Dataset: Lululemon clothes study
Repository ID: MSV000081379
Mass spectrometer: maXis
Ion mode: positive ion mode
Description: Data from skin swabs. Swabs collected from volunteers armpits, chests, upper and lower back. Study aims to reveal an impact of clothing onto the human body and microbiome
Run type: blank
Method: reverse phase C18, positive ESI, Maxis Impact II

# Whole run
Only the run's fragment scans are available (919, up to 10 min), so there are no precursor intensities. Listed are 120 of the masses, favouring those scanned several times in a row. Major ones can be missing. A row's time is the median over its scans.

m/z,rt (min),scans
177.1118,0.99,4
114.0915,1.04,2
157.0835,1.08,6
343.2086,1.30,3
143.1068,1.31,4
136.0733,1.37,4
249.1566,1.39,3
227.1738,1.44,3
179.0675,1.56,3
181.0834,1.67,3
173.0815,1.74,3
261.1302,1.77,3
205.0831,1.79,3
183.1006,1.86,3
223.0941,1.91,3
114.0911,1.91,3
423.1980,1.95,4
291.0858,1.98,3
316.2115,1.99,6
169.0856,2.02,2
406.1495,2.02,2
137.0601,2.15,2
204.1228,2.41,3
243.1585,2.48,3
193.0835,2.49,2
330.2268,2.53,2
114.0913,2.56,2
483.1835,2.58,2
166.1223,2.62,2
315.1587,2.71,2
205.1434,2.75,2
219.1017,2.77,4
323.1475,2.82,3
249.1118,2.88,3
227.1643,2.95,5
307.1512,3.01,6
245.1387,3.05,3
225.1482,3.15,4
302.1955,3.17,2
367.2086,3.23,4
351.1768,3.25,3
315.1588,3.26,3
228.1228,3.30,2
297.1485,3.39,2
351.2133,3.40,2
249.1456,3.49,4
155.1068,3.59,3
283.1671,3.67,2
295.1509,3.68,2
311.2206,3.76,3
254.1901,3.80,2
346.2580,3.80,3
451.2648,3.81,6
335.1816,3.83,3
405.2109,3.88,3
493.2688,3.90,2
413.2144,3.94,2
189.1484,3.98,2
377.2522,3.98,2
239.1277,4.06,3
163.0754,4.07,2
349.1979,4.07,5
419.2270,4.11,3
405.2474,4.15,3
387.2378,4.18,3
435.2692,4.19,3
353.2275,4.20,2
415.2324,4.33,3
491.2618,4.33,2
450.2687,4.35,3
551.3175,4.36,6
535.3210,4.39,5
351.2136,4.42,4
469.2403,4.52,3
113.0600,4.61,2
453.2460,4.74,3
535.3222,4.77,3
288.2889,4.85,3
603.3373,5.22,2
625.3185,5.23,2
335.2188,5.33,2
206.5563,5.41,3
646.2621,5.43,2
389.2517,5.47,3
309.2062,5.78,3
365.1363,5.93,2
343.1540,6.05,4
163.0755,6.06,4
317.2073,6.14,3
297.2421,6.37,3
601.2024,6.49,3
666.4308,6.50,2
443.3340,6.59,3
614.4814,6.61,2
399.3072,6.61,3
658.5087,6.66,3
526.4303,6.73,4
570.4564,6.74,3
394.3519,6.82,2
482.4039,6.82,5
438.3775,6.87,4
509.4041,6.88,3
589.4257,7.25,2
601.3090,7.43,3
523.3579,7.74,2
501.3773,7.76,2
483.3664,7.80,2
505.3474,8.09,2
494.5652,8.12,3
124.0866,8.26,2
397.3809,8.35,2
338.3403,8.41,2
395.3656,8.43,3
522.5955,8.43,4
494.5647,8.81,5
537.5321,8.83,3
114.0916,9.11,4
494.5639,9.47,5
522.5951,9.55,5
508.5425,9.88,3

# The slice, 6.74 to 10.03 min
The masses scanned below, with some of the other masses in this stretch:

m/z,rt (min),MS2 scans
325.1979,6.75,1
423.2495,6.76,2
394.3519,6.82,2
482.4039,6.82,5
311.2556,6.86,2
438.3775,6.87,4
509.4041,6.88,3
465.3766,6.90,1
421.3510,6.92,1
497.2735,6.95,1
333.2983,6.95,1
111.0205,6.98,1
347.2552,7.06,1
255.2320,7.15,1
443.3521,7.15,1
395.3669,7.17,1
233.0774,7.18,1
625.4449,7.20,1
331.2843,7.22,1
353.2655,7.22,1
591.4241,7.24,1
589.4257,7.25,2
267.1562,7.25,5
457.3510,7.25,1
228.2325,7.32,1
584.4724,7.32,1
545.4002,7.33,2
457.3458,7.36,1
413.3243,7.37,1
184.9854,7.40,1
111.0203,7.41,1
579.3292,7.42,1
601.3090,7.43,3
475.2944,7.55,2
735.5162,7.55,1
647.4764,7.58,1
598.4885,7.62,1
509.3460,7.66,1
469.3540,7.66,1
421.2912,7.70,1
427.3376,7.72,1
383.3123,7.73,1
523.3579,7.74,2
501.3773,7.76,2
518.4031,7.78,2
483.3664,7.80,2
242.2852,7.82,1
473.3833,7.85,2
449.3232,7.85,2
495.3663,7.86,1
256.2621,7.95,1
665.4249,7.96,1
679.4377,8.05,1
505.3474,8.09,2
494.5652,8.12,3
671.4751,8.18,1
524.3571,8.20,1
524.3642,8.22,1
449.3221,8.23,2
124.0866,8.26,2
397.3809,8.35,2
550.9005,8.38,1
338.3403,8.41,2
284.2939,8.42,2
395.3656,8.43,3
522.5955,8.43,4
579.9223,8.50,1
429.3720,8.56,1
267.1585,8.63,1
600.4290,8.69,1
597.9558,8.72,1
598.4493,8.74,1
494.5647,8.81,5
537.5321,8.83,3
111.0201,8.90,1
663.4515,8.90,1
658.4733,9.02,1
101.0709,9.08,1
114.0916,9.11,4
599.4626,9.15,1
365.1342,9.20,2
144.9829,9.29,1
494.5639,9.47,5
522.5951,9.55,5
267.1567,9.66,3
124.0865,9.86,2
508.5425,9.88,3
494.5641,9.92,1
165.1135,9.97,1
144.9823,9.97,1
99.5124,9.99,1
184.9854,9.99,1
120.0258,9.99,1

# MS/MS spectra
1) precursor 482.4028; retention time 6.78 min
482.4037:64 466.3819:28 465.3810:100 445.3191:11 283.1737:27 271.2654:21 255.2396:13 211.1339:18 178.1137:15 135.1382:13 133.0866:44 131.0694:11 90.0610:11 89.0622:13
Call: Likely formula C25H52O7 ([M+NH4]+, ion C25H56NO7+). Likely class: Organooxygen compounds. A better scan would help confirm this.
Structure candidates for C25H52O7 [M+NH4]+, most likely first: CCCCCCCCCCCCCOCCOCCOCCOCCOCCOCCO 27%; CC(C)CCCCCCCCCCOCCOCCOCCOCCOCCOCCO 12%; not listed 61%
Annotated peaks: 131.0694 = C6H11O3+; 211.1339 = C12H19O3+; 283.1737 = C12H27O7+; 465.3810 = C25H53O7+ (NH3 lost); 482.4037 = precursor

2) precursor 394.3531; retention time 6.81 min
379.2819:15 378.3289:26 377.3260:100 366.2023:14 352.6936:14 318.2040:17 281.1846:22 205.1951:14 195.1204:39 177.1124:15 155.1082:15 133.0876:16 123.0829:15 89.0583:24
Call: Ion formula C21H48NO5+; adduct and structure open. A better scan would help confirm this. Some main peaks are unassigned, so the spectrum may be mixed.

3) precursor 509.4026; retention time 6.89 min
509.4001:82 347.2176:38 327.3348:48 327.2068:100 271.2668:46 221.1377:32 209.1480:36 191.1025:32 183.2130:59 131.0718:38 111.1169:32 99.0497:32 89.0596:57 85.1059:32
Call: Ion formula probably C27H57O8+. A better scan would help confirm this. Some main peaks are unassigned, so the spectrum may be mixed.

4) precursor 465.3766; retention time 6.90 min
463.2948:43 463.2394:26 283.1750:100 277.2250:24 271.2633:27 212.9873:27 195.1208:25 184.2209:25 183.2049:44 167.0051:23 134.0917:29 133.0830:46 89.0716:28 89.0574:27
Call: Comes out with scan 1, and the two masses fit one molecule, C25H52O7, as [M+NH4]+ there and [M+H]+ here. Going by this scan only: Small ions: 89.0716 C3H9N2O+.

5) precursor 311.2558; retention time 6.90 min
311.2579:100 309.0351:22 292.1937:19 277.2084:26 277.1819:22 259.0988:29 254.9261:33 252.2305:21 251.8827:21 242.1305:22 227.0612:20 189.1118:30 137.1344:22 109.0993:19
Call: Ion formula probably C19H35O3+. A better scan would help confirm this. Some main peaks are unassigned, so the spectrum may be mixed.

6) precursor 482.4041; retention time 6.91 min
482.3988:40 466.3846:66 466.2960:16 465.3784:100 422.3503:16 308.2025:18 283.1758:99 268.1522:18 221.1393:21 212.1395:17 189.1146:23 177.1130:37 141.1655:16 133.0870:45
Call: Ion formula probably C25H56NO7+. A better scan would help confirm this.

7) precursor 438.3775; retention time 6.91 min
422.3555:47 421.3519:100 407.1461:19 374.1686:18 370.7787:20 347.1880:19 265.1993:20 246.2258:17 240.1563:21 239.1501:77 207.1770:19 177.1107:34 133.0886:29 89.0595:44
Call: Ion formula probably C23H52NO6+. Another ion of the same compound would help confirm this.
Annotated peaks: 239.1501 = C10H23O6+; 265.1993 = C13H29O5+; 421.3519 = C23H49O6+ (NH3 lost)

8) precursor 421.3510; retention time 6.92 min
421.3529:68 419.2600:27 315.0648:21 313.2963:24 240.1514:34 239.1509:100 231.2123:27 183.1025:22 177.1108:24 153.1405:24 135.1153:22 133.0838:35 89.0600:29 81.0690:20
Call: Ion formula C23H49O6+; adduct and structure open. A better scan would help confirm this.

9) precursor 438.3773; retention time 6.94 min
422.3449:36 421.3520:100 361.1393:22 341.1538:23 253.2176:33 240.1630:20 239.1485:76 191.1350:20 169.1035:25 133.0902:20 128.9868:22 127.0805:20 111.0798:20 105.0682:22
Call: Ion formula probably C23H52NO6+. Another ion of the same compound would help confirm this.

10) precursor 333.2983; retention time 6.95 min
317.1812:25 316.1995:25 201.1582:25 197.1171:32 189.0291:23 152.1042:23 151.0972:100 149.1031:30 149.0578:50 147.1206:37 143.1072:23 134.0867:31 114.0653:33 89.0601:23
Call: Ion formula C19H41O4+; adduct and structure open. A better scan would help confirm this. Some main peaks are unassigned, so the spectrum may be mixed.

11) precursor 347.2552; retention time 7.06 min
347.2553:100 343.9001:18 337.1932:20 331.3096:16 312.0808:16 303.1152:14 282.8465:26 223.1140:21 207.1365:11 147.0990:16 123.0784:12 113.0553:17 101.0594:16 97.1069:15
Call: Ion formula probably C20H36NaO3+. Another ion of the same compound would help confirm this. Some main peaks are unassigned, so the spectrum may be mixed.

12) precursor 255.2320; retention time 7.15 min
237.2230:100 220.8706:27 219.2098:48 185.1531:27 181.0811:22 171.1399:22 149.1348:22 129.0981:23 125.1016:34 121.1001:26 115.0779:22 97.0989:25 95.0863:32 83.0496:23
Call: Ion formula C16H31O2+; adduct and structure open. Some main peaks are unassigned, so the spectrum may be mixed.

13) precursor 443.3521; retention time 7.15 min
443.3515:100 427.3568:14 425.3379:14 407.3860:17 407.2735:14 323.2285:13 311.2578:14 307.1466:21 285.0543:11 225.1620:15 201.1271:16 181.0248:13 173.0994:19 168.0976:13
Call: Ion formula probably C29H47O3+.

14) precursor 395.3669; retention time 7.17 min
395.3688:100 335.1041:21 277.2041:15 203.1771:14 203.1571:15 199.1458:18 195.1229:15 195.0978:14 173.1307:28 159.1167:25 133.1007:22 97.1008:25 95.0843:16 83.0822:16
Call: Ion formula probably C29H47+. A better scan would help confirm this.

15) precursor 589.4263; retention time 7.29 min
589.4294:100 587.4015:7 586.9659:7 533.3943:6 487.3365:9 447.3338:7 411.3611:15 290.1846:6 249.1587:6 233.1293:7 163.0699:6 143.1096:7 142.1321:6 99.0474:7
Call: Ion formula probably C30H62NaO9+. Another ion of the same compound would help confirm this.

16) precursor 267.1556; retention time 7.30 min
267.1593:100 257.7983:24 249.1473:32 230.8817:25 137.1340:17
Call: Ion formula probably C13H24NaO4+.

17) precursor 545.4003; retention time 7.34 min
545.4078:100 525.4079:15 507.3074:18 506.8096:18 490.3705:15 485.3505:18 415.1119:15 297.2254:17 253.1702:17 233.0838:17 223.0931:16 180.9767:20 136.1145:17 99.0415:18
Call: Ion formula probably C28H58NaO8+. Another ion of the same compound would help confirm this. Some main peaks are unassigned, so the spectrum may be mixed.

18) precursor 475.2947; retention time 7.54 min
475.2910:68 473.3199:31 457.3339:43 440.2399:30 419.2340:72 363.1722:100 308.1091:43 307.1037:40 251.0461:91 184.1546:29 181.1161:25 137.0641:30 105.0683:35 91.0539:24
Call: Precursor loses C4H8 to 419.2340.

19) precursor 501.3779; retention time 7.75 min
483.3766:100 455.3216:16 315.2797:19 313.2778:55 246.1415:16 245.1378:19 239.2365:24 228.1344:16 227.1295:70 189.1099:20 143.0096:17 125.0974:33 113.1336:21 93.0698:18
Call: Ion formula C28H53O7+; adduct and structure open. Another ion of the same compound would help confirm this. Some main peaks are unassigned, so the spectrum may be mixed.

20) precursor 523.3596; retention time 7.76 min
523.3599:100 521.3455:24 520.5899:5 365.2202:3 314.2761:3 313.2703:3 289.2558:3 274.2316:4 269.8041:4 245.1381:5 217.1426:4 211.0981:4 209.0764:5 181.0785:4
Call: Ion formula probably C28H52NaO7+. Another ion of the same compound would help confirm this.

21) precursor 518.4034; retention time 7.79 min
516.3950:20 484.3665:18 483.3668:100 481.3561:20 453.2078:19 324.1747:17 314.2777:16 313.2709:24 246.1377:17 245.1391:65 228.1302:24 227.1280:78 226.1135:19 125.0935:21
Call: Ion formula probably C28H56NO7+.
Annotated peaks: 227.1280 = C12H19O4+; 245.1391 = C12H21O5+; 313.2709 = C19H37O3+; 483.3668 = C28H51O6+ (H2O + NH3 lost); 484.3665 = C27H50NO6+

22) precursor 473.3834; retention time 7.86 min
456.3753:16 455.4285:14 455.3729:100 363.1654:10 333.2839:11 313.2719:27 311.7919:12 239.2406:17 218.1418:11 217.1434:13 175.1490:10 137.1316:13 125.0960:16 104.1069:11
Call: Ion formula probably C27H53O6+.
Annotated peaks: 125.0960 = C8H13O+; 137.1316 = C10H17+; 175.1490 = C13H19+; 217.1434 = C11H21O4+; 313.2719 = C19H37O3+; 455.3729 = C27H51O5+ (H2O lost)

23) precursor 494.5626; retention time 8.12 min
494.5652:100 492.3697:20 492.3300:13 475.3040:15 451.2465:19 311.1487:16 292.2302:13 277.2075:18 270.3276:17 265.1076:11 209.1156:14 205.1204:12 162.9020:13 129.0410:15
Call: Ion formula probably C34H72N+. A better scan would help confirm this. Some main peaks are unassigned, so the spectrum may be mixed.

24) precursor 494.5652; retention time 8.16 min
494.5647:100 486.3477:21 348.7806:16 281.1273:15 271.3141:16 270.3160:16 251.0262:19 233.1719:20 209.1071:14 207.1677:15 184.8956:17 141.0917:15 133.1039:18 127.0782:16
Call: Ion formula probably C34H72N+. A better scan would help confirm this. Some main peaks are unassigned, so the spectrum may be mixed.

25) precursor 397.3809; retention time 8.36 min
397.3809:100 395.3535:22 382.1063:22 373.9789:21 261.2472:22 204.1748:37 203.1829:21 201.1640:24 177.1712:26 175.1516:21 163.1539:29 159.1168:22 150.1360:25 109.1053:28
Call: Small ions: 163.1539 C6H19N4O+.

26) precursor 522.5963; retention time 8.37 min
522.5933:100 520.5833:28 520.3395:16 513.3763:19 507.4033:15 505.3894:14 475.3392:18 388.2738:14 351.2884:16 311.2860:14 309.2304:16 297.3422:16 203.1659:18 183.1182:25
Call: Ion formula probably C36H76N+.

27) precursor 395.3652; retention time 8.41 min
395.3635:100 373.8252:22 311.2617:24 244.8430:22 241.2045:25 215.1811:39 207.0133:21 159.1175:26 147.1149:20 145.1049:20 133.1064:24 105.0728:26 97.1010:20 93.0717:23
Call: Ion formula probably C29H47+. A better scan would help confirm this.

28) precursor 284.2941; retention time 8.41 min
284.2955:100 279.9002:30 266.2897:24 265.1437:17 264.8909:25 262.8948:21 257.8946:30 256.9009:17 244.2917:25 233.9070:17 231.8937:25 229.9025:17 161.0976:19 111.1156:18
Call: Ion formula probably C18H38NO+. Some main peaks are unassigned, so the spectrum may be mixed.

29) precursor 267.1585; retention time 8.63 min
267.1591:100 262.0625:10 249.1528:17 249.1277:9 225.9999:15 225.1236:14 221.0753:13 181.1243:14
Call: Ion formula C15H23O4+; adduct and structure open. A better scan would help confirm this.

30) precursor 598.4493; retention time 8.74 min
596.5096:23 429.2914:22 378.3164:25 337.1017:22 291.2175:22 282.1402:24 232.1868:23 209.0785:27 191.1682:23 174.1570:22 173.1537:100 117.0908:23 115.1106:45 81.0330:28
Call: Ion formula probably C30H64NO10+. A better scan would help confirm this.
Annotated peaks: 81.0330 = C5H5O+; 115.1106 = C7H15O+; 117.0908 = C6H13O2+; 173.1537 = C10H21O2+; 209.0785 = C11H13O4+; 291.2175 = C15H31O5+

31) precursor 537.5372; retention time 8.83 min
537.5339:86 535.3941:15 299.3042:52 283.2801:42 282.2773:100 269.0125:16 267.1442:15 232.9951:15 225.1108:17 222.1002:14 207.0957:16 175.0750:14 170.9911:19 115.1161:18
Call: Ion formula probably C34H69N2O2+.

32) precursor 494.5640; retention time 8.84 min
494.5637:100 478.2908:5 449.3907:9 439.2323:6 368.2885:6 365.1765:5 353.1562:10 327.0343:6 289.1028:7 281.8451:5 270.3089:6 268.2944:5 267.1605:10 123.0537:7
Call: Ion formula probably C34H72N+. A better scan would help confirm this.

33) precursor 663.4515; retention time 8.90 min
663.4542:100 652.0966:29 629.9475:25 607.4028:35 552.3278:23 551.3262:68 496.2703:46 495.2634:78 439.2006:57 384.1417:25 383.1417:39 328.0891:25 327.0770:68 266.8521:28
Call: [M+H]+ of C42H63O4P; a weak lead is Tris(2,4-di-tert-butylphenyl)phosphate, CC(C)(C)c1ccc(OP(=O)(Oc2ccc(C(C)(C)C)cc2C(C)(C)C)Oc2ccc(C(C)(C)C)cc2C(C)(C)C)c(C(C)(C)C)c1 or something close to it.

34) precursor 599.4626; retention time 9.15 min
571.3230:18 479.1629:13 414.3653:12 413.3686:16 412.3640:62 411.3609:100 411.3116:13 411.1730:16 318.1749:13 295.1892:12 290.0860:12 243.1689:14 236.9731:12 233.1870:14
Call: Ion formula probably C38H63O5+. A better scan would help confirm this. Some main peaks are unassigned, so the spectrum may be mixed.

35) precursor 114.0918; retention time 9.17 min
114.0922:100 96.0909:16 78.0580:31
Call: Ion formula C6H12NO+; adduct and structure open. A better scan would help confirm this.

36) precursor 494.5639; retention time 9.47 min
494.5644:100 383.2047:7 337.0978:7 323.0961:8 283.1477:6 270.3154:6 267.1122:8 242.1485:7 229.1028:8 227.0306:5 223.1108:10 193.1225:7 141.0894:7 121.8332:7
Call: Ion formula probably C34H72N+. A better scan would help confirm this.

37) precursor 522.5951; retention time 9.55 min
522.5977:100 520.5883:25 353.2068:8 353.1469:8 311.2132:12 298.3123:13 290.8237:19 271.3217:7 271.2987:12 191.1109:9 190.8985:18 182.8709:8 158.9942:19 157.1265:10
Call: Ion formula probably C36H76N+. A better scan would help confirm this.

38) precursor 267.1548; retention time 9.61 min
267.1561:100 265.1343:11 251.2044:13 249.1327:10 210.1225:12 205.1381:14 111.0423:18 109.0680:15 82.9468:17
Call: Ion formula probably C13H24NaO4+. A better scan would help confirm this.

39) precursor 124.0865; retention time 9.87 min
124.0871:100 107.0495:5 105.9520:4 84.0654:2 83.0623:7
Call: Ion formula probably C6H10N3+.

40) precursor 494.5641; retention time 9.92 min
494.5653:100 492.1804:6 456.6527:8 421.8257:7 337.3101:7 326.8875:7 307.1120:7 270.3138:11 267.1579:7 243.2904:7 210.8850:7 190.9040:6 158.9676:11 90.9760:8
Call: Ion formula probably C34H72N+. A better scan would help confirm this.

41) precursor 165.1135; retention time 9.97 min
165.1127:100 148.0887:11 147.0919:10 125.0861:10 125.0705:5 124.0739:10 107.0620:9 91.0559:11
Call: Likely formula C8H12N4 ([M+H]+, ion C8H13N4+).
Structure candidates for C8H12N4 [M+H]+, most likely first: 2-(benzylamino)guanidine, NC(N)=NNCc1ccccc1 20%; 4,6-dimethyl-N-prop-2-enyl-1,3,5-triazin-2-amine, C=CCNc1nc(C)nc(C)n1 6%; 5-ethanimidoyl-2,6-dimethylpyrimidin-4-amine, CC(=N)c1c(C)nc(C)nc1N 4%; not listed 70%
Annotated peaks: 107.0620 = C6H7N2+ (C2H6N2 lost); 148.0887 = C8H10N3+ (NH3 lost); 165.1127 = precursor

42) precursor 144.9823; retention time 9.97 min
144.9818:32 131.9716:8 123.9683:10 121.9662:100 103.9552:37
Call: Reads as inorganic or metal-containing ion.

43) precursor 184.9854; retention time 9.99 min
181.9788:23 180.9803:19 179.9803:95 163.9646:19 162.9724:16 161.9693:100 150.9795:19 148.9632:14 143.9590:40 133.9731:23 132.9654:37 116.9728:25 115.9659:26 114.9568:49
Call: Reads as inorganic or metal-containing ion. A better scan would help confirm this.

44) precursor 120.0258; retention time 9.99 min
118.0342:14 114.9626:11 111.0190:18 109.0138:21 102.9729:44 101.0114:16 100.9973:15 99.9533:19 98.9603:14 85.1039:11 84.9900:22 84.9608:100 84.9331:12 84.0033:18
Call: Reads as inorganic or metal-containing ion. A better scan would help confirm this.

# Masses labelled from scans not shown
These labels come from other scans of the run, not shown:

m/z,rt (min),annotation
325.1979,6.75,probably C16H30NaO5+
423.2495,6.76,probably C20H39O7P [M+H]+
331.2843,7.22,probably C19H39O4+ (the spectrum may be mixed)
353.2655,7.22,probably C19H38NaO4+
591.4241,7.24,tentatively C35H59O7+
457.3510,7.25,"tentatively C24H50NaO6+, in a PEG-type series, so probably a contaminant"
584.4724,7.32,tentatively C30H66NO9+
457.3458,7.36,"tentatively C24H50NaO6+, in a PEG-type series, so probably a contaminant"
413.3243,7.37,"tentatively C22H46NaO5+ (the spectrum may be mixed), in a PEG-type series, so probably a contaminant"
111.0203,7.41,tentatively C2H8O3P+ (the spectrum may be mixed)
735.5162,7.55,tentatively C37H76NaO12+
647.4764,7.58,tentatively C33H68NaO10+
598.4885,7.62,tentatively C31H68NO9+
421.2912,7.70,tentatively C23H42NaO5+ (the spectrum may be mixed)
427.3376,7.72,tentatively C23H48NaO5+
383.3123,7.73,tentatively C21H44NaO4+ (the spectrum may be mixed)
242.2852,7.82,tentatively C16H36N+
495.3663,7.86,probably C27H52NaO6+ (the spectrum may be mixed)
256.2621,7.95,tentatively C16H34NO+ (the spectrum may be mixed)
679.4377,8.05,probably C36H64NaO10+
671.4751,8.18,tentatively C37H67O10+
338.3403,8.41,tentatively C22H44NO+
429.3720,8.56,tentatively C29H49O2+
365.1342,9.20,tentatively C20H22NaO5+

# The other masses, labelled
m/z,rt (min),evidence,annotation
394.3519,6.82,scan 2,"probably C21H48NO5+ (the spectrum may be mixed), in a PEG-type series, so probably a contaminant"
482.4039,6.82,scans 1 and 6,"probably C25H52O7 [M+NH4]+, in a PEG-type series, so probably a contaminant"
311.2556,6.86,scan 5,"tentatively C19H35O3+ (the spectrum may be mixed), in a PEG-type series, so probably a contaminant"
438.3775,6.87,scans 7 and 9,"tentatively C23H52NO6+, in a PEG-type series, so probably a contaminant"
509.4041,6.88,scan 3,tentatively C27H57O8+ (the spectrum may be mixed)
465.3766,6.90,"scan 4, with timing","probably [M+H]+ of the molecule that gives 482.4039 (C25H52O7), in a PEG-type series, so probably a contaminant"
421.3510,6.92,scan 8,probably C23H49O6+
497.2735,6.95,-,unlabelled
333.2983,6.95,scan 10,probably C19H41O4+ (the spectrum may be mixed)
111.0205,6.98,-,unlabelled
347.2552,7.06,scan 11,tentatively C20H36NaO3+ (the spectrum may be mixed)
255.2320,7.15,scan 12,probably C16H31O2+ (the spectrum may be mixed)
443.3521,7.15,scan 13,tentatively C29H47O3+
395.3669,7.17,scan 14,tentatively C29H47+
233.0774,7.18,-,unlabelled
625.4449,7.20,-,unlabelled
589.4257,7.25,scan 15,"tentatively C30H62NaO9+, in a PEG-type series, so probably a contaminant"
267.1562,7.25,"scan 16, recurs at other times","tentatively C13H24NaO4+ (perhaps background, or a peak's tail)"
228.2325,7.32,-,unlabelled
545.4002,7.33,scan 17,"tentatively C28H58NaO8+ (the spectrum may be mixed), in a PEG-type series, so probably a contaminant"
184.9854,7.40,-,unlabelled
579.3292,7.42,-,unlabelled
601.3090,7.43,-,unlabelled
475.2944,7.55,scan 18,unlabelled
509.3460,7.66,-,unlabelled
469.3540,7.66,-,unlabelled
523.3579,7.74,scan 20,tentatively C28H52NaO7+
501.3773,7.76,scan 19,probably C28H53O7+ (the spectrum may be mixed)
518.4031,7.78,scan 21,tentatively C28H56NO7+
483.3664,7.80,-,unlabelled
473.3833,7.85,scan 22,tentatively C27H53O6+
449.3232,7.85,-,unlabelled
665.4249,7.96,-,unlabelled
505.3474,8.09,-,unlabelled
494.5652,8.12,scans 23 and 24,tentatively C34H72N+ (the spectrum may be mixed)
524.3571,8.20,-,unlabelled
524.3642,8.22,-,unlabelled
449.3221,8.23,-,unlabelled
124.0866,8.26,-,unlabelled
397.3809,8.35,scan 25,unlabelled
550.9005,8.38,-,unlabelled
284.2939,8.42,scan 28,tentatively C18H38NO+ (the spectrum may be mixed)
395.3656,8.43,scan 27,tentatively C29H47+
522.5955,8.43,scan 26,tentatively C36H76N+
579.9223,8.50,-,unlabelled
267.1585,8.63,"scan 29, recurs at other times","probably C15H23O4+ (perhaps background, or a peak's tail)"
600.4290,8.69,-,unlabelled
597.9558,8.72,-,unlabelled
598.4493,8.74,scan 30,tentatively C30H64NO10+
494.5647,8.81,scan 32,tentatively C34H72N+
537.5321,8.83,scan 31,tentatively C34H69N2O2+
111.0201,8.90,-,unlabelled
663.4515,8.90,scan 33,"tentatively Tris(2,4-di-tert-butylphenyl)phosphate or an isomer, C42H63O4P [M+H]+, usually a lab contaminant"
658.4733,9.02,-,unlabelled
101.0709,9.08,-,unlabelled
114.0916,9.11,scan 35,probably C6H12NO+
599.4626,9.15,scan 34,tentatively C38H63O5+ (the spectrum may be mixed)
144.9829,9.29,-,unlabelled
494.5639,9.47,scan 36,tentatively C34H72N+
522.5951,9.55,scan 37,tentatively C36H76N+
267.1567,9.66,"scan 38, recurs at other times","tentatively C13H24NaO4+ (perhaps background, or a peak's tail)"
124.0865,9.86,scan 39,tentatively C6H10N3+
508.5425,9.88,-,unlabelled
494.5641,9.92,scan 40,tentatively C34H72N+
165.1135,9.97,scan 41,probably C8H12N4 [M+H]+
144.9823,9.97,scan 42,probably an inorganic or metal-containing ion
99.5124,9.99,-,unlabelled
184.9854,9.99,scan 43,probably an inorganic or metal-containing ion
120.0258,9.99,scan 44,probably an inorganic or metal-containing ion

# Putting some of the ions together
- At 6.82 min, 2 masses probably come from one molecule, C25H52O7, in a PEG-type series, so probably a contaminant: 482.4039 [M+NH4]+ and 465.3766 [M+H]+.